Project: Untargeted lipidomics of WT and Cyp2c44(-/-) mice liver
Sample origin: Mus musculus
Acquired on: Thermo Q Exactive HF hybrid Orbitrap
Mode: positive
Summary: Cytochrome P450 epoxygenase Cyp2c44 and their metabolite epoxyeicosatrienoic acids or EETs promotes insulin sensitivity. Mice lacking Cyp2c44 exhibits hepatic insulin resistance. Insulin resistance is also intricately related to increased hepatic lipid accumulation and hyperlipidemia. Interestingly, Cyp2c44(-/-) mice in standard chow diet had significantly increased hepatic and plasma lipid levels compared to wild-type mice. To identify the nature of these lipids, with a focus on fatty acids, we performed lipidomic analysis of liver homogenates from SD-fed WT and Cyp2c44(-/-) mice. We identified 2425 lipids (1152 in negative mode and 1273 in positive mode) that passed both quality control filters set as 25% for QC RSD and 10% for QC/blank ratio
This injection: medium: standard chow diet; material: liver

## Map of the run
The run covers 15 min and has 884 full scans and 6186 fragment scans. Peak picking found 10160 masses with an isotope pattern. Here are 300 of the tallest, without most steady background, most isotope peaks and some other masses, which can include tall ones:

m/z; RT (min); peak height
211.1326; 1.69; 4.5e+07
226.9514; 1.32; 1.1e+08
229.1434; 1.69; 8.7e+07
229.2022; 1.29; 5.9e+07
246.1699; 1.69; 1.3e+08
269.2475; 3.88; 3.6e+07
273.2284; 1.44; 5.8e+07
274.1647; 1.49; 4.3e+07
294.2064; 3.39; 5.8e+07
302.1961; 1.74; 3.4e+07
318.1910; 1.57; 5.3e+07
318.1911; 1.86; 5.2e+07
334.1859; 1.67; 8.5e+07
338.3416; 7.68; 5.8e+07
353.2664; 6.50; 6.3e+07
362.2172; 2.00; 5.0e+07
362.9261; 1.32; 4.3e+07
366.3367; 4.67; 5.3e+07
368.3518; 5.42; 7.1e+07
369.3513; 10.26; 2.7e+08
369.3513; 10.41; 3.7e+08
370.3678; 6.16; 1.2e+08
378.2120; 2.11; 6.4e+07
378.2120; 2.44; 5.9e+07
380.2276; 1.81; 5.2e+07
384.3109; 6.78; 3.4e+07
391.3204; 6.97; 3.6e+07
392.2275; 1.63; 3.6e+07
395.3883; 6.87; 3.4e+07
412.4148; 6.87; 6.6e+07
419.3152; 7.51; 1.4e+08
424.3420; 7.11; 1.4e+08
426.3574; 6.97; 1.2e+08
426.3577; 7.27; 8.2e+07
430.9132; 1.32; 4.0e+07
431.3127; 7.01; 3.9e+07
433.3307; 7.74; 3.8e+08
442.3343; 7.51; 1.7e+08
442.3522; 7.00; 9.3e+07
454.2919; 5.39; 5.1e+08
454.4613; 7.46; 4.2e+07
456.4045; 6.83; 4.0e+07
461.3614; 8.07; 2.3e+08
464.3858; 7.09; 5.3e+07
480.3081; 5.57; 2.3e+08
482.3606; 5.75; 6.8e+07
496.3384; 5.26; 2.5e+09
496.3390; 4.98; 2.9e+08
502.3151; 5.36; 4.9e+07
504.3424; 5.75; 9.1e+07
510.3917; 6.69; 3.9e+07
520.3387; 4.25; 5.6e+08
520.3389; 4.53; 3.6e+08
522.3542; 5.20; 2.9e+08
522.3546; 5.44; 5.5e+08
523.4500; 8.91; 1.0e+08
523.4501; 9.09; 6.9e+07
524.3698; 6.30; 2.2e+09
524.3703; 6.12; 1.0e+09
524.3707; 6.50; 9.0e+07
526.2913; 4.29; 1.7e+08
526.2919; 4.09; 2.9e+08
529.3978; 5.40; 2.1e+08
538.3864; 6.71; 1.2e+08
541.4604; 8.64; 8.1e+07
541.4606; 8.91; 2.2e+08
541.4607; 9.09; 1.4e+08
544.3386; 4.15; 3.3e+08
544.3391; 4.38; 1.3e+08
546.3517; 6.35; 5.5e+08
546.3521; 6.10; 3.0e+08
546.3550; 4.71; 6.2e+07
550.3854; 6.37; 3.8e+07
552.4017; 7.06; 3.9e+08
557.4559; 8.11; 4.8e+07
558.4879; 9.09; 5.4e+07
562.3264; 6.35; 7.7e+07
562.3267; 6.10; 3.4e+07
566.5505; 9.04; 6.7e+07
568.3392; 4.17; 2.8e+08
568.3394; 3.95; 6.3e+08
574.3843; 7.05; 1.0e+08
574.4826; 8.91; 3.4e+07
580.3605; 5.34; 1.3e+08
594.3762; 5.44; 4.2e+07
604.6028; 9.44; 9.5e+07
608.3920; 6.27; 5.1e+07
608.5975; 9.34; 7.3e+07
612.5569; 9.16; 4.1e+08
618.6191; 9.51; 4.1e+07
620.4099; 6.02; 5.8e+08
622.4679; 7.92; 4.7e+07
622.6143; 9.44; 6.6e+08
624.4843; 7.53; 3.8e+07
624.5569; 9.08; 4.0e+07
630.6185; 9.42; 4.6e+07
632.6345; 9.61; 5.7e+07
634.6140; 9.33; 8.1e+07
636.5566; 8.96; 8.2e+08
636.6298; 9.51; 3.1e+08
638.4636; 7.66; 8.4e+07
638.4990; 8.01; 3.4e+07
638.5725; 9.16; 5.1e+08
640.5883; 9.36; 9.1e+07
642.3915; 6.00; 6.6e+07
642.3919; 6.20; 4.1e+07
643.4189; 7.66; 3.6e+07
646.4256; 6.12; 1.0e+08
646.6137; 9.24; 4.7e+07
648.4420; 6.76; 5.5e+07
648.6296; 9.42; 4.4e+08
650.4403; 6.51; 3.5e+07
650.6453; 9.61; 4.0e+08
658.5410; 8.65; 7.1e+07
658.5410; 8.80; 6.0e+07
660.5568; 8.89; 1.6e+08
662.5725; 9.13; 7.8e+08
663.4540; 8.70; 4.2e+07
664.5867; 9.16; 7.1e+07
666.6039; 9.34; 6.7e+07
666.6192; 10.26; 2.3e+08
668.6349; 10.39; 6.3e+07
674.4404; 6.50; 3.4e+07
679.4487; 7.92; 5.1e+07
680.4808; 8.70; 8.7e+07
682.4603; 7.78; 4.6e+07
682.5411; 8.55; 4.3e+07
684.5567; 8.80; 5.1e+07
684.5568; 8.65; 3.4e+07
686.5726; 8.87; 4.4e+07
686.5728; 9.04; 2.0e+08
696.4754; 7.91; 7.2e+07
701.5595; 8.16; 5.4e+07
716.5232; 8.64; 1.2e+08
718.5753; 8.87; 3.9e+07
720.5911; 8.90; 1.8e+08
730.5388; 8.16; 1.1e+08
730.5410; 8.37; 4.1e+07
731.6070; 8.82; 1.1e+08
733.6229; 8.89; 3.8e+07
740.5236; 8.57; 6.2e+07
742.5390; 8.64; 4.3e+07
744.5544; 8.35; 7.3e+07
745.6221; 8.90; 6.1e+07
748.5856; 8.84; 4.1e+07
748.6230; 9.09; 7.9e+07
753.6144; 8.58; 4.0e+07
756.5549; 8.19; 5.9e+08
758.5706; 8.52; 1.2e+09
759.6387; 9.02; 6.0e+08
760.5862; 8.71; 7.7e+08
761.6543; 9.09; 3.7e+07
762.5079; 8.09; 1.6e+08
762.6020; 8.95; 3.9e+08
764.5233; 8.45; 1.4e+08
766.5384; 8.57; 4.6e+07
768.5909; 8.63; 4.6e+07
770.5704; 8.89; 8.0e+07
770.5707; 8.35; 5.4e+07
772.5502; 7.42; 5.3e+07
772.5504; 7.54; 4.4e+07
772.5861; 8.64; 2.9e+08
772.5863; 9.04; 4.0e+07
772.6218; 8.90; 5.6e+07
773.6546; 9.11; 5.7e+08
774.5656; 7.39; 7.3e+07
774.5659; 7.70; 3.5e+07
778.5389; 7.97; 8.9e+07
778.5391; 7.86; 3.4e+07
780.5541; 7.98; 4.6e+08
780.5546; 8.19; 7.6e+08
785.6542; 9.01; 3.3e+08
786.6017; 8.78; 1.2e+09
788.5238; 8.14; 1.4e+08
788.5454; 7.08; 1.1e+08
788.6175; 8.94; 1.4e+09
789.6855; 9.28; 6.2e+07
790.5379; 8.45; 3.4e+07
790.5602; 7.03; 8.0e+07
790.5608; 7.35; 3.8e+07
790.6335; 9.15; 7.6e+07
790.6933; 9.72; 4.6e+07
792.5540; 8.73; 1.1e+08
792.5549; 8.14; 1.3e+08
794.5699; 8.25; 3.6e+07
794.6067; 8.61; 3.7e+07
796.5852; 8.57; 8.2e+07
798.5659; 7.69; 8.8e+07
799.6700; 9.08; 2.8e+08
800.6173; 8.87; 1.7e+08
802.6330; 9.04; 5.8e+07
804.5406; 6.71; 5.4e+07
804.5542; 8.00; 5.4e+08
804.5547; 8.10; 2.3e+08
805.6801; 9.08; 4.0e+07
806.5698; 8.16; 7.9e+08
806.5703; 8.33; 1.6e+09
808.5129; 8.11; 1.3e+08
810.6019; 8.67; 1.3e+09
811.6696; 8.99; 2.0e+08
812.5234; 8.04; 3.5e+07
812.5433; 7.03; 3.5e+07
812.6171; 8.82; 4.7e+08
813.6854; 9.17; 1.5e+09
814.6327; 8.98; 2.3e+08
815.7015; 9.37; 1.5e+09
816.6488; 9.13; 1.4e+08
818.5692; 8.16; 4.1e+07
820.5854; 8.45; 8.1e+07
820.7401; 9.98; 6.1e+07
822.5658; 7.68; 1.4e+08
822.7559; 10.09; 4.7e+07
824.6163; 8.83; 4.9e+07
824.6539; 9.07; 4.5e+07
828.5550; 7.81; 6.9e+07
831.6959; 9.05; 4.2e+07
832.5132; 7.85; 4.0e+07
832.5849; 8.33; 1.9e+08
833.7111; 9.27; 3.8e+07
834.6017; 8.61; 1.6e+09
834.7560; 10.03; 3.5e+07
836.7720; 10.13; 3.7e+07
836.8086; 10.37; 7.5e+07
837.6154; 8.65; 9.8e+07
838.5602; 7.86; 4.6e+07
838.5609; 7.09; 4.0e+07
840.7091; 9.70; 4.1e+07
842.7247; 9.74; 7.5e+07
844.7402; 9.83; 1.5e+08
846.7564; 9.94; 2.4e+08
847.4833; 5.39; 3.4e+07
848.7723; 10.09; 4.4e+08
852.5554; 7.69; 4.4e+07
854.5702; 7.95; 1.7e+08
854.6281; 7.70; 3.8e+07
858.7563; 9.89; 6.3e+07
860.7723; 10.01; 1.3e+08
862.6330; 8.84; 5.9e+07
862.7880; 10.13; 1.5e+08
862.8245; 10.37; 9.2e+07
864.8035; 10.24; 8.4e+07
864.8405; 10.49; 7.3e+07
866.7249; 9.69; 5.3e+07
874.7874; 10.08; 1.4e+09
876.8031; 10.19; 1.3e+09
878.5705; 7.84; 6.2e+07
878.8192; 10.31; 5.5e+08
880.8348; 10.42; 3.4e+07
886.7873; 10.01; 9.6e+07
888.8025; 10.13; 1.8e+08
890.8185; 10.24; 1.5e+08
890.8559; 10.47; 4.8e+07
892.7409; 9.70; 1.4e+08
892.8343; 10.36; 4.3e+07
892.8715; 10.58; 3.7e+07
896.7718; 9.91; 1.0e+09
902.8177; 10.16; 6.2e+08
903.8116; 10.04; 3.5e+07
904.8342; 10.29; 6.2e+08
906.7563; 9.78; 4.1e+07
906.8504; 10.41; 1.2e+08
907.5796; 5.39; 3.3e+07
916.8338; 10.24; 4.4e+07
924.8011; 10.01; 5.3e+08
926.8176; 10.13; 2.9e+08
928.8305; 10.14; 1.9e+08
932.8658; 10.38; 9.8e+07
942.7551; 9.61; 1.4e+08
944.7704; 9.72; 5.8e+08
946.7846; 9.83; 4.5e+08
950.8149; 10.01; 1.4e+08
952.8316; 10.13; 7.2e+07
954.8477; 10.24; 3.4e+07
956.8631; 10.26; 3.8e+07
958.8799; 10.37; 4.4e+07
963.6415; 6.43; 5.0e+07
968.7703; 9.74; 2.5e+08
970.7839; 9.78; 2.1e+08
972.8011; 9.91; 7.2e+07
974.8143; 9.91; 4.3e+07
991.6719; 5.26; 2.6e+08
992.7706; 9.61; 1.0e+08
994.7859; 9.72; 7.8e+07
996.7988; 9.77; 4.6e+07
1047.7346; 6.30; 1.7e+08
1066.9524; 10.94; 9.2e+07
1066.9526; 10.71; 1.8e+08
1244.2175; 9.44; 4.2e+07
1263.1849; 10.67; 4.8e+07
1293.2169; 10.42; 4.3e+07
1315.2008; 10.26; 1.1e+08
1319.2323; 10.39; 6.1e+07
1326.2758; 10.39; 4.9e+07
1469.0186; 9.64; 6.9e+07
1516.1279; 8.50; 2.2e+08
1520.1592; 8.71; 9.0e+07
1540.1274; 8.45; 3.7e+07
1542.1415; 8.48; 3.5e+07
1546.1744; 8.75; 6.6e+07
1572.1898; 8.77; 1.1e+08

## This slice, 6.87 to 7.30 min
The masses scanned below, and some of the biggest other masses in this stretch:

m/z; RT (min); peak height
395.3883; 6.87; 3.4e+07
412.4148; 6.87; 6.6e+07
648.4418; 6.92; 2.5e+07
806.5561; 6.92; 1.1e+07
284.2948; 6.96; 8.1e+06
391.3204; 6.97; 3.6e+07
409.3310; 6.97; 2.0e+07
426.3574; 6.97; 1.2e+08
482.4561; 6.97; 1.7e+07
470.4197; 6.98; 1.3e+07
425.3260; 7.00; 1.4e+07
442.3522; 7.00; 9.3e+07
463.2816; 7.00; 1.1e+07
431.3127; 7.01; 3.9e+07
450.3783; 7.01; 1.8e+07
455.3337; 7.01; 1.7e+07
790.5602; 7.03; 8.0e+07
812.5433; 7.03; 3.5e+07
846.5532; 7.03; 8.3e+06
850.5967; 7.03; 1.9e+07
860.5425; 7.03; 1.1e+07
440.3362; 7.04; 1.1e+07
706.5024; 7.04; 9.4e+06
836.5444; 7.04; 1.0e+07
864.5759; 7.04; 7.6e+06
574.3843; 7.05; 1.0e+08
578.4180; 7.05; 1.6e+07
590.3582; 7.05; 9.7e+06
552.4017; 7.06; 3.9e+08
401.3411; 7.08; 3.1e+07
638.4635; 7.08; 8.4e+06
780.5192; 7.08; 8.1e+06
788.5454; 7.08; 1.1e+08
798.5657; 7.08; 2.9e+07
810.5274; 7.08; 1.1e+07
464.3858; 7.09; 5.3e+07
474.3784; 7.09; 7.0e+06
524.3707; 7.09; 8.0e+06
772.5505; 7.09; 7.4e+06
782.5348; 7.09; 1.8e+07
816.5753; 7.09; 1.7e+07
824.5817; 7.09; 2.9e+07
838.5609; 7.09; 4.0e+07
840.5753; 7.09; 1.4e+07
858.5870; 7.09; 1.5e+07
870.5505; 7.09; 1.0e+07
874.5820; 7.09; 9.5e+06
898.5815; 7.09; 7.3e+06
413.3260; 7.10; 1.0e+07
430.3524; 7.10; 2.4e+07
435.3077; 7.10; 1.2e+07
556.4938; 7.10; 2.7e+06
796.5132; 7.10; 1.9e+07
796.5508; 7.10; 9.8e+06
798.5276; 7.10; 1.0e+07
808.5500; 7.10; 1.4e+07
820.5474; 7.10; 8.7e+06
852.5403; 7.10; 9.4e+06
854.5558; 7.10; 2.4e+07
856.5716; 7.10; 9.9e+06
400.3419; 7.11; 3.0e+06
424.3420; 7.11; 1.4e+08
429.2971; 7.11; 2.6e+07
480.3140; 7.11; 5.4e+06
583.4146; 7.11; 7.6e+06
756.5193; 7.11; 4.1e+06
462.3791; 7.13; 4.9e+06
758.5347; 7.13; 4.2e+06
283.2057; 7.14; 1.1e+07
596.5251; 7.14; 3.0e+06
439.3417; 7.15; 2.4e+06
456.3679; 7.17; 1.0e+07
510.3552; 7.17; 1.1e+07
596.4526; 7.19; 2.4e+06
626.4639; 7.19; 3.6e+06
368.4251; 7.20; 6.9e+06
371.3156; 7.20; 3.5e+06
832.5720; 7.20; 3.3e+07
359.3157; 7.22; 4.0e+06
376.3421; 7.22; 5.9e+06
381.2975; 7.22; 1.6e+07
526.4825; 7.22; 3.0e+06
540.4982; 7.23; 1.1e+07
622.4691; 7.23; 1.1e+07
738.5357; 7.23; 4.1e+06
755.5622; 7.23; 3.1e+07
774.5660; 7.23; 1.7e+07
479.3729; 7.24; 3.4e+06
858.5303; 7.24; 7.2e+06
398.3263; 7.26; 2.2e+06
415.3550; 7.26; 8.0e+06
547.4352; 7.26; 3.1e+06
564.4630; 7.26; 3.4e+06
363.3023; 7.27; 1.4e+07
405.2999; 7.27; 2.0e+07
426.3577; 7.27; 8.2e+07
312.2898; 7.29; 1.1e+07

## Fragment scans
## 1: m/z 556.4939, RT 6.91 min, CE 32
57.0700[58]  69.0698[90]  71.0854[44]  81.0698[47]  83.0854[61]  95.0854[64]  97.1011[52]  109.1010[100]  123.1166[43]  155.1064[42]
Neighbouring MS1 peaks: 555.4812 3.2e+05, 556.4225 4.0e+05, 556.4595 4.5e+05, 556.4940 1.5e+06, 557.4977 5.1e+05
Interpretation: Tentative composition C33H66NO5+. (p = 0.69).
Peaks: 57.0700 C4H9+; 69.0698 C5H9+; 71.0854 C5H11+; 81.0698 C6H9+; 83.0854 C6H11+; 95.0854 C7H11+; 97.1011 C7H13+; 109.1010 C8H13+; 155.1064 C9H15O2+

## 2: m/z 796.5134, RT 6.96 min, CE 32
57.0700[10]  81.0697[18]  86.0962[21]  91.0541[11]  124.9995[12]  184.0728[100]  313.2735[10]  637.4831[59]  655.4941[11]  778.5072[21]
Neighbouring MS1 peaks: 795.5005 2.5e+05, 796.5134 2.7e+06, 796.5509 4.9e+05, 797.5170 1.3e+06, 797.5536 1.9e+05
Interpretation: Losses from the precursor: C2H8NO4P to 655.4941. Small ions: 91.0541 C7H7+, 86.0962 C5H12N+, 81.0697 C6H9+, 57.0700 C4H9+.

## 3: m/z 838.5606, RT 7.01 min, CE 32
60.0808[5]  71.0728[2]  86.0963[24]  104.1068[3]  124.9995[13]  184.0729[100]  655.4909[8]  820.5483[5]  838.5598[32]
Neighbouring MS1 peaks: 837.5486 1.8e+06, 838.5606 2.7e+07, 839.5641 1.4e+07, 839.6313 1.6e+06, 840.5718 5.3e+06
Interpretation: Tentative composition C44H82NNaO10P+. (p = 0.77). Likely class: Glycerophospholipids. Another ion of the same compound would help confirm this.
Peaks: 60.0808 C3H10N+; 86.0963 C5H12N+; 820.5483 C44H80NNaO9P+ (loss of H2O); 838.5598 C44H82NNaO10P+ (precursor)

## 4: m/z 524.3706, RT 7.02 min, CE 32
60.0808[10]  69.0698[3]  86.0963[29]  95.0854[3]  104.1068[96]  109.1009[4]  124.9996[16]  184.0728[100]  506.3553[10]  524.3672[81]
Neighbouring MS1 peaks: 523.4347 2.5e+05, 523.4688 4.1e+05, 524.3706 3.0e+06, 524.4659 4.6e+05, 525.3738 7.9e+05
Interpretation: Level 3: LPC 18:0 | C26H54NO7P | [M+H]+.
Peaks: 60.0808 C3H10N+; 86.0963 C5H12N+; 104.1068 C5H14NO+; 109.1009 C8H13+; 124.9996 C2H6O4P+; 184.0728 C5H15NO4P+; 524.3672 C26H55NO7P+ (precursor)

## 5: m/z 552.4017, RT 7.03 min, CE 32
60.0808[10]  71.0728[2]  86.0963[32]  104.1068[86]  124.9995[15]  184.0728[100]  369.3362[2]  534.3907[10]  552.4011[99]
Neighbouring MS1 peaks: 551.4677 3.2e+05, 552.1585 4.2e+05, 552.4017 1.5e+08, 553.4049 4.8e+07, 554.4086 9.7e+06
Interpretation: [M+H]+ of LPC 20:0, C28H58NO7P (rule-based lipid annotation).
Peaks: 60.0808 C3H10N+; 86.0963 C5H12N+; 104.1068 C5H14NO+; 124.9995 C2H6O4P+; 184.0728 C5H15NO4P+; 534.3907 C28H57NO6P+ (loss of H2O); 552.4011 C28H59NO7P+ (precursor)

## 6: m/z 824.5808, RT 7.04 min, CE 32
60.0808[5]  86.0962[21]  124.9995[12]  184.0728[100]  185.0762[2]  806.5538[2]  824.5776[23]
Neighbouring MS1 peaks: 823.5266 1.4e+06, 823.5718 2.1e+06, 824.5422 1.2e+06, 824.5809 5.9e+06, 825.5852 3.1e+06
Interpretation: [M+H]+ of PC 38:5;O, C46H82NO9P. (p = 0.94).
Peaks: 60.0808 C3H10N+; 86.0962 C5H12N+; 124.9995 C2H6O4P+; 184.0728 C5H15NO4P+; 824.5776 C46H83NO9P+ (precursor)

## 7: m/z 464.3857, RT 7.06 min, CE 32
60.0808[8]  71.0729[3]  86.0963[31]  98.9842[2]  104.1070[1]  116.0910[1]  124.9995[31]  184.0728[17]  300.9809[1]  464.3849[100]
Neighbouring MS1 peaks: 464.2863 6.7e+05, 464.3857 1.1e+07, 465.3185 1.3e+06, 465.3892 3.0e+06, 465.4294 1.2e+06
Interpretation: The ion is C25H55NO4P+. (p = 1.00).
Peaks: 60.0808 C3H10N+; 86.0963 C5H12N+; 98.9842 H4O4P+; 124.9995 C2H6O4P+; 184.0728 C5H15NO4P+; 464.3849 C25H55NO4P+ (precursor)

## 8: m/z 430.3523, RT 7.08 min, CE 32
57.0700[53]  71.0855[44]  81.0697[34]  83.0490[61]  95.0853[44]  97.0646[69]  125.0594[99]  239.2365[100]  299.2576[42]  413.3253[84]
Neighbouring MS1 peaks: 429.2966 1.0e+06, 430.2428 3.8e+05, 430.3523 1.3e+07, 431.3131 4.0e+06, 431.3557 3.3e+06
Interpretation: Ion C24H48NO5+, likely [M+NH4]+ of C24H44O5; structure open. (p = 0.88).
Peaks: 57.0700 C4H9+; 71.0855 C5H11+; 81.0697 C6H9+; 83.0490 C5H7O+; 95.0853 C7H11+; 97.0646 C6H9O+; 125.0594 C7H9O2+; 239.2365 C16H31O+ (loss of C8H17NO4); 299.2576 C18H35O3+ (loss of C6H13NO2); 413.3253 C24H45O5+ (loss of NH3)

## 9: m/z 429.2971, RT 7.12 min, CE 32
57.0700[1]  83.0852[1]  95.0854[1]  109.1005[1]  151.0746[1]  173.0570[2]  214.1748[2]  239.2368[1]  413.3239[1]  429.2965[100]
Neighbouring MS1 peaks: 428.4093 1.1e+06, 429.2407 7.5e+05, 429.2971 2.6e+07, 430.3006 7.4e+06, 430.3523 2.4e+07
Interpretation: The ion is C25H42NaO4+. Another ion of the same compound would help confirm this. (p = 0.90).
Peaks: 57.0700 C4H9+; 83.0852 C6H11+; 95.0854 C7H11+; 109.1005 C8H13+; 151.0746 C9H11O2+; 173.0570 C9H10NaO2+; 239.2368 C16H31O+ (loss of C9H11NaO3); 429.2965 C25H42NaO4+ (precursor)

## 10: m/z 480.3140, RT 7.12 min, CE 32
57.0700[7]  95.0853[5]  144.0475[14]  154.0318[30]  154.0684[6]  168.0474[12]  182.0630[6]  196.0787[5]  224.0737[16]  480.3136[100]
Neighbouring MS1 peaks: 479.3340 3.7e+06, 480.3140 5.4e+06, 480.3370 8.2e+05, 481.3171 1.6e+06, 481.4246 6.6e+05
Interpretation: Ranked ion formulas (unconfirmed): C27H46NO4S+ 0.56. Under C27H46NO4S+: assigned product ions: 224.0737 C11H14NO2S+, 196.0787 C10H14NOS+, 182.0630 C9H12NOS+, 168.0474 C8H10NOS+, 154.0684 C8H12NS+, 154.0318 C7H8NOS+, 144.0475 C6H10NOS+, 95.0853 C7H11+, 57.0700 C4H9+.

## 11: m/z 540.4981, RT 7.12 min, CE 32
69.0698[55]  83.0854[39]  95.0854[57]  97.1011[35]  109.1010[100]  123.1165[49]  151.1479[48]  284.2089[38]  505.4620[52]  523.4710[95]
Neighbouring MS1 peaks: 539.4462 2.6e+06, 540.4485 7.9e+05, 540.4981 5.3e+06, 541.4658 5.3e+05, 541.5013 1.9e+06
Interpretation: Ion C33H66NO4+, likely [M+NH4]+ of C33H62O4; structure open. (p = 0.97).
Peaks: 69.0698 C5H9+; 83.0854 C6H11+; 95.0854 C7H11+; 97.1011 C7H13+; 109.1010 C8H13+; 151.1479 C11H19+; 505.4620 C33H61O3+ (loss of H2O + NH3); 523.4710 C33H63O4+ (loss of NH3)

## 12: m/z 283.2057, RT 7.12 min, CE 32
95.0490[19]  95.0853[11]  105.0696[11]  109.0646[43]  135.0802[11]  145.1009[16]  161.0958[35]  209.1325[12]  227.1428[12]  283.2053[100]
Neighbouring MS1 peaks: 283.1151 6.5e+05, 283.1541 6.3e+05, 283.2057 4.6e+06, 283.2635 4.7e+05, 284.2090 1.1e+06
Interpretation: The ion is C20H27O+. (p = 1.00).
Peaks: 95.0490 C6H7O+ (loss of C14H20); 95.0853 C7H11+ (loss of C13H16O); 105.0696 C8H9+ (loss of C12H18O); 109.0646 C7H9O+ (loss of C13H18); 135.0802 C9H11O+ (loss of C11H16); 145.1009 C11H13+ (loss of C9H14O); 161.0958 C11H13O+ (loss of C9H14); 209.1325 C16H17+ (loss of C4H10O); 227.1428 C16H19O+ (loss of C4H8); 283.2053 C20H27O+ (precursor)

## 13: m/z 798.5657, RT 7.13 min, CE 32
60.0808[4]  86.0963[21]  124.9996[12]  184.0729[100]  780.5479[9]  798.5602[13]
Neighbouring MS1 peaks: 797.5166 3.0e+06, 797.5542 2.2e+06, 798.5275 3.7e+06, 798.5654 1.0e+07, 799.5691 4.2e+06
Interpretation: [M+H]+ of PC 36:4;O, C44H80NO9P. (p = 0.96).
Peaks: 60.0808 C3H10N+; 86.0963 C5H12N+; 124.9996 C2H6O4P+; 184.0729 C5H15NO4P+; 780.5479 C44H79NO8P+ (loss of H2O); 798.5602 C44H81NO9P+ (precursor)

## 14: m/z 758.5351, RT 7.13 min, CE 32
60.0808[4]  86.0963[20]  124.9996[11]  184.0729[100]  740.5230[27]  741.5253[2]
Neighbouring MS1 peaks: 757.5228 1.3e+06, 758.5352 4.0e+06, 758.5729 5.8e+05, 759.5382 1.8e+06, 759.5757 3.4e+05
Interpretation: Tentative composition C41H77NO9P+. (p = 0.68).
Peaks: 60.0808 C3H10N+; 86.0963 C5H12N+; 124.9996 C2H6O4P+; 184.0729 C5H15NO4P+; 740.5230 C41H75NO8P+ (loss of H2O)

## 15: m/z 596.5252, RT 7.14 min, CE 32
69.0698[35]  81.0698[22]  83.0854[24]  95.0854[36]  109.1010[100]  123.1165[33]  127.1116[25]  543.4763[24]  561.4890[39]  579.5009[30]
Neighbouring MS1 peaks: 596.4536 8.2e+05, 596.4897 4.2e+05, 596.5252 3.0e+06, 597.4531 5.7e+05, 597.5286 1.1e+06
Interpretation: Tentative composition C36H70NO5+. The call may need more than this one scan. (p = 0.75).
Peaks: 69.0698 C5H9+; 81.0698 C6H9+; 83.0854 C6H11+; 95.0854 C7H11+; 109.1010 C8H13+; 127.1116 C8H15O+; 543.4763 C36H63O3+ (loss of 2 H2O + NH3); 561.4890 C36H65O4+ (loss of H2O + NH3); 579.5009 C36H67O5+ (loss of NH3)

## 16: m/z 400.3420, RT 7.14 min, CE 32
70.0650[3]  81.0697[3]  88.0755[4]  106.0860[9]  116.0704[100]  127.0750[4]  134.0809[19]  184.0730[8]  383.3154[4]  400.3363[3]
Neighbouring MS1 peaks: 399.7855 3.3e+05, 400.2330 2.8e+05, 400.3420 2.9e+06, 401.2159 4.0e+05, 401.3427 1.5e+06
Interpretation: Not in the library, but it fragments like a known compound (CCCCCCCCCCCCCCCCCC(=O)NC(C(=O)O)C(C)C) offset by +15.9949 = +O. Likely C23H45NO4, observed as [M+H]+. The link is tentative.
Peaks: 81.0697 C6H9+; 88.0755 C4H10NO+; 116.0704 C5H10NO2+; 127.0750 C7H11O2+; 134.0809 C5H12NO3+; 383.3154 C23H43O4+ (loss of NH3)

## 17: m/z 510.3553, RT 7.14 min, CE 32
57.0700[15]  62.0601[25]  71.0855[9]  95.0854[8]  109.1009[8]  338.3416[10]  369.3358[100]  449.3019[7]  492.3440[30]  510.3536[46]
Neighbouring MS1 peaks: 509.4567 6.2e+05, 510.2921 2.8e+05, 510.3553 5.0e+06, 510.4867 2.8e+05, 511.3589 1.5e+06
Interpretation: [M+H]+ of LPE 20:0, C25H52NO7P (rule-based lipid annotation). The spectrum gives chain length, not branching or attachment site.
Peaks: 57.0700 C4H9+; 62.0601 C2H8NO+; 71.0855 C5H11+; 95.0854 C7H11+; 109.1009 C8H13+; 338.3416 C22H44NO+ (loss of C3H9O6P); 369.3358 C23H45O3+ (loss of C2H8NO4P); 449.3019 C23H46O6P+ (loss of C2H7NO); 492.3440 C25H51NO6P+ (loss of H2O); 510.3536 C25H53NO7P+ (precursor)

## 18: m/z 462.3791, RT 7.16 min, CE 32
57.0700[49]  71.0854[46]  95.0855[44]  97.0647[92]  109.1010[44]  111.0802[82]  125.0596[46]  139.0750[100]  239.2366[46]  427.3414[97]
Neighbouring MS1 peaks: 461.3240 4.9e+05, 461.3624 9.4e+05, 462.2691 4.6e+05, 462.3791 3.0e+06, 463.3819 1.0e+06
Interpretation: Losses from the precursor: H2O + NH3 to 427.3414. Ranked ion formulas (unconfirmed): C25H52NO6+ 0.76. Under C25H52NO6+: peaks explained: 427.3414 C25H47O5+, 239.2366 C16H31O+, 139.0750 C8H11O2+, 125.0596 C7H9O2+, 111.0802 C7H11O+, 109.1010 C8H13+, 97.0647 C6H9O+, 95.0855 C7H11+, 71.0854 C5H11+, 57.0700 C4H9+.

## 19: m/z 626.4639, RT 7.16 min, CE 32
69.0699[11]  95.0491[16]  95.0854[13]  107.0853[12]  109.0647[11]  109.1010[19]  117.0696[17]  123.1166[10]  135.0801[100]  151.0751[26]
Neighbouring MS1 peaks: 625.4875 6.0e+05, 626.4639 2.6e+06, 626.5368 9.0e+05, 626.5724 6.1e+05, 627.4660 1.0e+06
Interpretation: Ranked ion formulas (unconfirmed): C35H64NO8+ 0.57. Under C35H64NO8+: fragments: 151.0751 C9H11O2+, 135.0801 C9H11O+, 117.0696 C9H9+, 109.1010 C8H13+, 109.0647 C7H9O+, 107.0853 C8H11+, 95.0854 C7H11+, 95.0491 C6H7O+, 69.0699 C5H9+.

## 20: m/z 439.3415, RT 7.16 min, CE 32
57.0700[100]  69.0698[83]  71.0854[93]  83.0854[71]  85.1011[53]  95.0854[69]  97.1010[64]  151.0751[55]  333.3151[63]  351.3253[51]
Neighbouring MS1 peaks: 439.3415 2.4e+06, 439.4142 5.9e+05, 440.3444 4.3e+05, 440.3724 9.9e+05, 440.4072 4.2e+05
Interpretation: Tentative composition C26H47O5+. Another ion of the same compound would help confirm this. (p = 0.67).
Peaks: 57.0700 C4H9+; 69.0698 C5H9+; 71.0854 C5H11+; 83.0854 C6H11+; 85.1011 C6H13+; 95.0854 C7H11+; 97.1010 C7H13+; 151.0751 C9H11O2+; 333.3151 C23H41O+ (loss of C3H6O4); 351.3253 C23H43O2+ (loss of C3H4O3)

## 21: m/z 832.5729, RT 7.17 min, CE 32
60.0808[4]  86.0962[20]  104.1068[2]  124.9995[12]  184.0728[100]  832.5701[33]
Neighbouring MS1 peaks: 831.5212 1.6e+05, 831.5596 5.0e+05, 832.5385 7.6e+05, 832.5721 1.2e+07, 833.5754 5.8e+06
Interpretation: Tentative composition C44H83NO11P+. (p = 0.72). Likely class: Glycerophospholipids.
Peaks: 60.0808 C3H10N+; 86.0962 C5H12N+; 124.9995 C2H6O4P+; 184.0728 C5H15NO4P+; 832.5701 C44H83NO11P+ (precursor)

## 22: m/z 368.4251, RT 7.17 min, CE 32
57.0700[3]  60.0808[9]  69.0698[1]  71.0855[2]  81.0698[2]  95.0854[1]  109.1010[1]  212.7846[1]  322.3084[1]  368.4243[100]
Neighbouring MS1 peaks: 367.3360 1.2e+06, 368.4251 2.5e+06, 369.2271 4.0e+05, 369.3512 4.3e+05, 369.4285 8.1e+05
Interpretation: [M]+ of C25H54N; probably docosyl(trimethyl)azanium, CCCCCCCCCCCCCCCCCCCCCC[N+](C)(C)C or a near isomer. (p = 0.71). Likely class: Organonitrogen compounds.
Peaks: 57.0700 C4H9+; 60.0808 C3H10N+; 69.0698 C5H9+; 71.0855 C5H11+; 368.4243 C25H54N+ (precursor)

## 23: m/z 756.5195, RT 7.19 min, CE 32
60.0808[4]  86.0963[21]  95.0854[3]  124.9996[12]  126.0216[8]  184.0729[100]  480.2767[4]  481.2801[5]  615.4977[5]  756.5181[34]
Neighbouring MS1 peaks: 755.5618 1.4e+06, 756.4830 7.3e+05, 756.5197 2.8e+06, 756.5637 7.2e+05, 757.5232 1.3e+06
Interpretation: Tentative composition C41H75NO9P+. Another ion of the same compound would help confirm this. (p = 0.56).
Peaks: 60.0808 C3H10N+; 86.0963 C5H12N+; 124.9996 C2H6O4P+; 184.0729 C5H15NO4P+; 615.4977 C39H67O5+ (loss of C2H8NO4P); 756.5181 C41H75NO9P+ (precursor)

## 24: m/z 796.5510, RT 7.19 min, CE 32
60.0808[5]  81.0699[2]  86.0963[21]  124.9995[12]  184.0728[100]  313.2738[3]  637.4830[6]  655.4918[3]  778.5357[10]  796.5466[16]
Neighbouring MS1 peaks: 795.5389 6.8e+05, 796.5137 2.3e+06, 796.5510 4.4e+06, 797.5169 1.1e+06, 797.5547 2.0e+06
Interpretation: Ion C44H79NO9P+, likely [M+H]+ of C44H78NO9P; structure open. (p = 0.80). Likely class: Glycerophospholipids.
Peaks: 60.0808 C3H10N+; 86.0963 C5H12N+; 124.9995 C2H6O4P+; 184.0728 C5H15NO4P+; 778.5357 C44H77NO8P+ (loss of H2O); 796.5466 C44H79NO9P+ (precursor)

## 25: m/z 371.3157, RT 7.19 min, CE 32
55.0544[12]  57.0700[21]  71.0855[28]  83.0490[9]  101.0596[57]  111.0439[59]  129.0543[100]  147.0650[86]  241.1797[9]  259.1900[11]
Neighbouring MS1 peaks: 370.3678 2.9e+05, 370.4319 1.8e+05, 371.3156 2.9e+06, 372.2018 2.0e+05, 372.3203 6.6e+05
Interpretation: [M+H]+, C22H42O4, CCCCC(CC)COC(=O)CCCCC(=O)OCC(CC)CCCC, Di(2-ethylhexyl) adipate [level 2].
Peaks: 55.0544 C4H7+; 57.0700 C4H9+; 71.0855 C5H11+; 83.0490 C5H7O+; 101.0596 C5H9O2+; 111.0439 C6H7O2+; 129.0543 C6H9O3+; 147.0650 C6H11O4+; 241.1797 C14H25O3+ (loss of C8H18O); 259.1900 C14H27O4+ (loss of C8H16)

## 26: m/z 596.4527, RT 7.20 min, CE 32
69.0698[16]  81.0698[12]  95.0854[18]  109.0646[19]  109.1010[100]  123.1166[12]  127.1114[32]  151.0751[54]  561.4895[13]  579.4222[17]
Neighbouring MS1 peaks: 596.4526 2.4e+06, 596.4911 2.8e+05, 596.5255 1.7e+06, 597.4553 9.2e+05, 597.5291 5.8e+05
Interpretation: Ion C34H62NO7+, likely [M+NH4]+ of C34H58O7; structure open. (p = 0.95).
Peaks: 69.0698 C5H9+; 81.0698 C6H9+; 95.0854 C7H11+; 109.0646 C7H9O+; 109.1010 C8H13+; 127.1114 C8H15O+; 151.0751 C9H11O2+; 579.4222 C34H59O7+ (loss of NH3)

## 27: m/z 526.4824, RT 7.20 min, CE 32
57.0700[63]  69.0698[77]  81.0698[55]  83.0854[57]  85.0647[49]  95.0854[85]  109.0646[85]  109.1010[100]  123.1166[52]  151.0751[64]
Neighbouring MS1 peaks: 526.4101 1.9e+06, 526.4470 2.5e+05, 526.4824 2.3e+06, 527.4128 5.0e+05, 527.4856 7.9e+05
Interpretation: Ion C32H64NO4+, likely [M+NH4]+ of C32H60O4; structure open. (p = 0.87) The spectrum may be mixed.
Structure candidates for C32H60O4 [M+NH4]+, most likely first: [4,5-dimethyl-1-(6-oxooxan-2-yl)tricosan-2-yl] acetate, CCCCCCCCCCCCCCCCCCC(C)C(C)CC(CC1CCCC(=O)O1)OC(C)=O (10%); other (90%)
Peaks: 57.0700 C4H9+; 69.0698 C5H9+; 81.0698 C6H9+; 83.0854 C6H11+; 85.0647 C5H9O+; 95.0854 C7H11+; 109.0646 C7H9O+; 109.1010 C8H13+; 151.0751 C9H11O2+

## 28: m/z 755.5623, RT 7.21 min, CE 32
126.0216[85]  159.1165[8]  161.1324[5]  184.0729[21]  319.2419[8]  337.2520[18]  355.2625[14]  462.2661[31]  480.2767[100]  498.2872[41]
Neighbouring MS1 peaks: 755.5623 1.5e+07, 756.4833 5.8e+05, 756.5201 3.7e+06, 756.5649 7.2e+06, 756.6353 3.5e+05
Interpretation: Small ions: 161.1324 C12H17+, 159.1165 C12H15+.

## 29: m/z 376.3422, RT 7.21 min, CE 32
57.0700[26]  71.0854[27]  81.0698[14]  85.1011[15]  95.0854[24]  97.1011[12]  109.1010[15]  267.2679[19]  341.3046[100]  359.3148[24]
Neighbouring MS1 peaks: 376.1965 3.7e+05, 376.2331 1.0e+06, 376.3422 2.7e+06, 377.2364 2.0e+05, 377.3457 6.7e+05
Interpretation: [M+NH4]+ of C21H42O4. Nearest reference: MG 18:0; the fit is partial.
Peaks: 71.0854 C5H11+; 81.0698 C6H9+; 85.1011 C6H13+; 95.0854 C7H11+; 97.1011 C7H13+; 109.1010 C8H13+; 267.2679 C18H35O+; 341.3046 C21H41O3+ (loss of H2O + NH3)

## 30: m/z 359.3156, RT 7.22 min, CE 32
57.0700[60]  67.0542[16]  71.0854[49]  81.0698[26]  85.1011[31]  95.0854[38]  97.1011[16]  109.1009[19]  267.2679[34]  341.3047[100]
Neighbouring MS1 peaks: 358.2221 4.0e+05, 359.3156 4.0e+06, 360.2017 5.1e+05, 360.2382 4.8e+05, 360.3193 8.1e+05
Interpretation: Appears at about the same time as scan 29, and the two masses fit one molecule, C21H42O4, as [M+NH4]+ there and [M+H]+ here. That would make the ion C21H43O4+.
Peaks: 57.0700 C4H9+; 67.0542 C5H7+; 71.0854 C5H11+; 81.0698 C6H9+; 85.1011 C6H13+; 95.0854 C7H11+; 97.1011 C7H13+; 109.1009 C8H13+; 267.2679 C18H35O+ (loss of C3H8O3); 341.3047 C21H41O3+ (loss of H2O)

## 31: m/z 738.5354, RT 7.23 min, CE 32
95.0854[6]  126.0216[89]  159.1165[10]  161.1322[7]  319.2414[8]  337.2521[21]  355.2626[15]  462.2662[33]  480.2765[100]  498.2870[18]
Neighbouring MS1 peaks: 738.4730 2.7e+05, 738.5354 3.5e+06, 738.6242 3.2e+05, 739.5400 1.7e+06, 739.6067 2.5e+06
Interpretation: Small ions: 161.1322 C12H17+, 159.1165 C12H15+, 95.0854 C7H11+.

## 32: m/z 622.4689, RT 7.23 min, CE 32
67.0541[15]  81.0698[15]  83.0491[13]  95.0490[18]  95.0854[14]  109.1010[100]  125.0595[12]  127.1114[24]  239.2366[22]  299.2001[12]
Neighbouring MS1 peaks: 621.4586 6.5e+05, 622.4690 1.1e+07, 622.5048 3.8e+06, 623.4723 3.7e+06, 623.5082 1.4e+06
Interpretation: Tentative composition C36H64NO7+. (p = 0.74).
Peaks: 67.0541 C5H7+; 81.0698 C6H9+; 83.0491 C5H7O+; 95.0490 C6H7O+; 95.0854 C7H11+; 109.1010 C8H13+; 125.0595 C7H9O2+; 127.1114 C8H15O+; 239.2366 C16H31O+; 299.2001 C20H27O2+

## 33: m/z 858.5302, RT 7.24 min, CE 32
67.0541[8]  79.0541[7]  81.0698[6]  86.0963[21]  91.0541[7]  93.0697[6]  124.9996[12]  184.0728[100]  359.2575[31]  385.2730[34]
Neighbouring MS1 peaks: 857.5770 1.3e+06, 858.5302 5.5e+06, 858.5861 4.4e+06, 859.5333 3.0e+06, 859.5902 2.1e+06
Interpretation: Ion C48H77NO10P+, likely [M+H]+ of C48H76NO10P; structure open. (p = 0.96). Likely class: Glycerophospholipids.
Peaks: 67.0541 C5H7+; 79.0541 C6H7+; 81.0698 C6H9+; 86.0963 C5H12N+; 91.0541 C7H7+; 93.0697 C7H9+; 124.9996 C2H6O4P+; 184.0728 C5H15NO4P+; 359.2575 C23H35O3+

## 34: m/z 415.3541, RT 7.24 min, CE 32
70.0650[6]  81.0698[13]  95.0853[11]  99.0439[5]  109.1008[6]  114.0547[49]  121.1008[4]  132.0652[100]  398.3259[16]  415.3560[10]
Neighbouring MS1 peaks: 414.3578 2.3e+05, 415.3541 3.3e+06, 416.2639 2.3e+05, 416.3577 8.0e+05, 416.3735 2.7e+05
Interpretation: Ion C23H47N2O4+, likely [M+NH4]+ of C23H43NO4; structure open. (p = 0.73).
Peaks: 70.0650 C4H8N+; 81.0698 C6H9+; 95.0853 C7H11+; 99.0439 C5H7O2+; 109.1008 C8H13+; 114.0547 C5H8NO2+; 132.0652 C5H10NO3+; 398.3259 C23H44NO4+ (loss of NH3); 415.3560 C23H47N2O4+ (precursor)

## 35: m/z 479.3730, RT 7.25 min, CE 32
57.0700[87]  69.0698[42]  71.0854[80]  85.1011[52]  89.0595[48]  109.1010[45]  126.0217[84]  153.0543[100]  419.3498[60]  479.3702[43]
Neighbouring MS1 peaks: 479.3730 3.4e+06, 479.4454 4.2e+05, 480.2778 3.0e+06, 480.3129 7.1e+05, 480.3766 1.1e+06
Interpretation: Tentative composition C29H51O5+. (p = 0.78).
Peaks: 57.0700 C4H9+; 69.0698 C5H9+; 71.0854 C5H11+; 85.1011 C6H13+; 109.1010 C8H13+; 153.0543 C8H9O3+; 419.3498 C27H47O3+ (loss of C2H4O2); 479.3702 C29H51O5+ (precursor)

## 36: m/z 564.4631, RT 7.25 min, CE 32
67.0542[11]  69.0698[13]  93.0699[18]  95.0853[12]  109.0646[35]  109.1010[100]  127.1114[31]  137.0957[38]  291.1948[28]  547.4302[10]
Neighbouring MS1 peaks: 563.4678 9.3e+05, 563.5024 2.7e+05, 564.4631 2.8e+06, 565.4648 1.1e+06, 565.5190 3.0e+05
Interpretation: Small ions: 109.1010 C8H13+, 95.0853 C7H11+, 93.0699 C7H9+, 69.0698 C5H9+, 67.0542 C5H7+.

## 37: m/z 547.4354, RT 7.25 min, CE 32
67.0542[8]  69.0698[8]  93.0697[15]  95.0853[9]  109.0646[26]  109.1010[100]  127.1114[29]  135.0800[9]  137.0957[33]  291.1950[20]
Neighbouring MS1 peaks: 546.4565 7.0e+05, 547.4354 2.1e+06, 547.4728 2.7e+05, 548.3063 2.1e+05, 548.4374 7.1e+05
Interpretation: Tentative composition C34H59O5+. (p = 0.54).
Peaks: 67.0542 C5H7+; 69.0698 C5H9+; 93.0697 C7H9+; 95.0853 C7H11+; 109.0646 C7H9O+; 109.1010 C8H13+; 127.1114 C8H15O+; 135.0800 C9H11O+; 137.0957 C9H13O+; 291.1950 C18H27O3+

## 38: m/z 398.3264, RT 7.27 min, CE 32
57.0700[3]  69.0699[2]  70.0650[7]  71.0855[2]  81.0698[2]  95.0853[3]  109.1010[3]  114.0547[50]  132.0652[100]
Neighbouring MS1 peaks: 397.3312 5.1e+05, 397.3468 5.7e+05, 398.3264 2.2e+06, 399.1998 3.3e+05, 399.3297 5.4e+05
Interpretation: Elutes with scan 34, which has this ion among its fragments, so it may be a piece formed before the scan. Going by this scan only: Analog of Ser-C18:0 (CCCCCCCCCCCCCCCCCC(=O)NC(CO)C(=O)O); mass difference +26.0157, +C2H2. Likely C23H43NO4, observed as [M+H]+. Most simply C2H2 more (two carbons and a double bond), position undetermined. Treat the relationship as a lead only.
Peaks: 81.0698 C6H9+; 95.0853 C7H11+; 109.1010 C8H13+; 114.0547 C5H8NO2+; 132.0652 C5H10NO3+

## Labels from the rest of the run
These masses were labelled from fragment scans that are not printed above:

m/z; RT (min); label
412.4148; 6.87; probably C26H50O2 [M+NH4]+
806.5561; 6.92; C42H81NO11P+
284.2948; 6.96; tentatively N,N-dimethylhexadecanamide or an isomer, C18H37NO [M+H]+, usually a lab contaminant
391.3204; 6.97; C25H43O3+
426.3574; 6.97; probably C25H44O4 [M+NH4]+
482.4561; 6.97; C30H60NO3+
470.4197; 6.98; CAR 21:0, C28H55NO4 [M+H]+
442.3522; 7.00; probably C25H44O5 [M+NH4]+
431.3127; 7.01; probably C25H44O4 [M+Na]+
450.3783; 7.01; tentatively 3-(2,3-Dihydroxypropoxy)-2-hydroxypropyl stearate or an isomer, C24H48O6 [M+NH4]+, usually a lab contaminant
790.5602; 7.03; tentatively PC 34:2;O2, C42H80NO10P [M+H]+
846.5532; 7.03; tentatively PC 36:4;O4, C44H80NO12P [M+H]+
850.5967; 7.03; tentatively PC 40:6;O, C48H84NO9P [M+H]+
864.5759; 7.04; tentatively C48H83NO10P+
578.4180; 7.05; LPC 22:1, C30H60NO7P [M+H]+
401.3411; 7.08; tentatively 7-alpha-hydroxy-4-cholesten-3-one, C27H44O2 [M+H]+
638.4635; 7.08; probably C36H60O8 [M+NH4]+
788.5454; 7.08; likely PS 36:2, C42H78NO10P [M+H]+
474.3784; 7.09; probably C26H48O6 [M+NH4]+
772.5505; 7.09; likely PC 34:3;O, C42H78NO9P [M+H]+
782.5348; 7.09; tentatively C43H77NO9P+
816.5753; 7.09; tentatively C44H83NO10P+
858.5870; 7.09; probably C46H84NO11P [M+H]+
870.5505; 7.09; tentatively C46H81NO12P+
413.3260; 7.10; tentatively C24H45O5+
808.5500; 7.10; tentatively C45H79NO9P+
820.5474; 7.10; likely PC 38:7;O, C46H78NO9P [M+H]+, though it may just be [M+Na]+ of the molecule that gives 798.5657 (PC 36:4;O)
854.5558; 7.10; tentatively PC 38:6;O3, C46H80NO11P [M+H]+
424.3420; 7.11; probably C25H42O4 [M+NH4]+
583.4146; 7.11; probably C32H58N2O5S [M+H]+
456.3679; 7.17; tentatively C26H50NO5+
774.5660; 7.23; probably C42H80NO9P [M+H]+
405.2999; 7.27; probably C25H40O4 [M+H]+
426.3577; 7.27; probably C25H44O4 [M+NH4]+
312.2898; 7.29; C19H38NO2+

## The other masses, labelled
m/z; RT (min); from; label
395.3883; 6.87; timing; probably [M+H]+ of the molecule that gives 412.4148 (C26H50O2)
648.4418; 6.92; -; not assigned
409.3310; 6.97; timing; probably [M+H]+ of the molecule that gives 426.3574 (C25H44O4)
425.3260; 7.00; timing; probably [M+H]+ of the molecule that gives 442.3522 (C25H44O5)
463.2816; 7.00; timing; probably [M+K]+ of the molecule that gives 442.3522 (C25H44O5)
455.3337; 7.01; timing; probably [M+Na]+ of the molecule that gives 450.3783 (C24H48O6), usually a lab contaminant
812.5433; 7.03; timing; probably [M+Na]+ of the molecule that gives 790.5602 (tentatively PC 34:2;O2)
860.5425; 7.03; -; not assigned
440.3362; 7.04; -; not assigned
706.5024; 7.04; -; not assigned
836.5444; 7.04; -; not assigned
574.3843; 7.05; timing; probably [M+Na]+ of the molecule that gives 552.4017 (LPC 20:0)
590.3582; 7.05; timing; probably [M+K]+ of the molecule that gives 552.4017 (LPC 20:0)
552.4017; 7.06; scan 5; LPC 20:0, C28H58NO7P [M+H]+
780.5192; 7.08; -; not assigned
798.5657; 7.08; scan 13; PC 36:4;O, C44H80NO9P [M+H]+
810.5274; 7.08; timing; probably [M+Na]+ of the molecule that gives 788.5454 (likely PS 36:2)
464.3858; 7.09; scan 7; C25H55NO4P+
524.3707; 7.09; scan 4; LPC 18:0, C26H54NO7P [M+H]+
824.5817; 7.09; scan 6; PC 38:5;O, C46H82NO9P [M+H]+
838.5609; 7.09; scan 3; tentatively C44H82NNaO10P+
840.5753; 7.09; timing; probably [M+H-H2O]+ of the molecule that gives 858.5870 (C46H84NO11P)
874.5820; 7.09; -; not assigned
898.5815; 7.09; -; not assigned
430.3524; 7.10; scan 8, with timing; probably [M+NH4]+ of the molecule that gives 413.3260 (tentatively C24H44O5)
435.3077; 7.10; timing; probably [M+Na]+ of the molecule that gives 413.3260 (tentatively C24H44O5)
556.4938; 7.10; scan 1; tentatively C33H66NO5+
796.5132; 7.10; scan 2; not assigned
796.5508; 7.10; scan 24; probably C44H78NO9P [M+H]+
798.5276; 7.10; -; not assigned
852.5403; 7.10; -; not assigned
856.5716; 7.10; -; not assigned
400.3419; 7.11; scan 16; probably C23H45NO4 [M+H]+
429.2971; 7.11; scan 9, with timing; probably [M+Na]+ of the molecule that gives 424.3420 (C25H42O4)
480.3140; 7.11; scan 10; not assigned
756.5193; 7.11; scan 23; tentatively C41H75NO9P+
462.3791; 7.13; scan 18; not assigned
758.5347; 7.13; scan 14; tentatively C41H77NO9P+
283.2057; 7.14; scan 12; C20H27O+
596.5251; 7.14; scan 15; tentatively C36H70NO5+
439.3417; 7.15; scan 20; tentatively C26H47O5+
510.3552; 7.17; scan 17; LPE 20:0, C25H52NO7P [M+H]+
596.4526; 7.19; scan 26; probably C34H58O7 [M+NH4]+
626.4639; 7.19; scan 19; not assigned
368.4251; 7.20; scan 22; likely docosyl(trimethyl)azanium or an isomer, C25H54N [M]+, usually a lab contaminant
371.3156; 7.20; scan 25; putatively Di(2-ethylhexyl) adipate, C22H42O4 [M+H]+, usually a lab contaminant
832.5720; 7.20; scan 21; tentatively C44H83NO11P+
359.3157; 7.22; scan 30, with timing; probably [M+H]+ of the molecule that gives 376.3421 (tentatively MG 18:0 or an isomer)
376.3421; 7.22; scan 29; tentatively MG 18:0 or an isomer, C21H42O4 [M+NH4]+
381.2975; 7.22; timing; probably [M+Na]+ of the molecule that gives 376.3421 (tentatively MG 18:0 or an isomer)
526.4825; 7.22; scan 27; probably C32H60O4 [M+NH4]+ (the spectrum may be mixed)
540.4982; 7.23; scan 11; probably C33H62O4 [M+NH4]+
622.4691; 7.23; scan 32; tentatively C36H64NO7+
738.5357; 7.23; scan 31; not assigned
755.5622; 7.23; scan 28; not assigned
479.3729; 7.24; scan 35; tentatively C29H51O5+
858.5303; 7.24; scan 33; probably C48H76NO10P [M+H]+
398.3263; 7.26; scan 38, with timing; C23H44NO4+, probably an in-source fragment of the molecule that gives 415.3550 (C23H43NO4)
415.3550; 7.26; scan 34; probably C23H43NO4 [M+NH4]+
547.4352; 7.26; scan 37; tentatively C34H59O5+
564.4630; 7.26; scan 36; not assigned
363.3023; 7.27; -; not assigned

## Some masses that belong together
- At 6.87 min, 2 masses probably come from one molecule, C26H50O2: 412.4148 [M+NH4]+ and 395.3883 [M+H]+.
- At 6.97 min, 2 masses probably come from one molecule, C25H44O4: 426.3574 [M+NH4]+ and 409.3310 [M+H]+.
- At 7.00 min, 3 masses probably come from one molecule, C25H44O5: 442.3522 [M+NH4]+, 425.3260 [M+H]+ and 463.2816 [M+K]+.
- At 7.01 min, 2 masses probably come from one molecule, tentatively 3-(2,3-Dihydroxypropoxy)-2-hydroxypropyl stearate or an isomer (C24H48O6), usually a lab contaminant: 450.3783 [M+NH4]+ and 455.3337 [M+Na]+.
- At 7.03 min, 2 masses probably come from one molecule, tentatively PC 34:2;O2 (C42H80NO10P): 790.5602 [M+H]+ and 812.5433 [M+Na]+.
- At 7.06 min, 3 masses probably come from one molecule, LPC 20:0 (C28H58NO7P): 552.4017 [M+H]+, 574.3843 [M+Na]+ and 590.3582 [M+K]+.
- At 7.08 min, 2 masses probably come from one molecule, likely PS 36:2 (C42H78NO10P): 788.5454 [M+H]+ and 810.5274 [M+Na]+.
- At 7.09 min, 2 masses probably come from one molecule, C46H84NO11P: 858.5870 [M+H]+ and 840.5753 [M+H-H2O]+.
- At 7.10 min, 3 masses probably come from one molecule, C24H44O5: 413.3260 [M+H]+, 435.3077 [M+Na]+ and 430.3524 [M+NH4]+.
- At 7.11 min, 2 masses probably come from one molecule, C25H42O4: 424.3420 [M+NH4]+ and 429.2971 [M+Na]+.
- At 7.22 min, 3 masses probably come from one molecule, tentatively MG 18:0 or an isomer (C21H42O4): 376.3421 [M+NH4]+, 359.3157 [M+H]+ and 381.2975 [M+Na]+.
- At 7.26 min, 2 masses probably come from one molecule, C23H43NO4: 415.3550 [M+NH4]+ and 398.3263 fragment.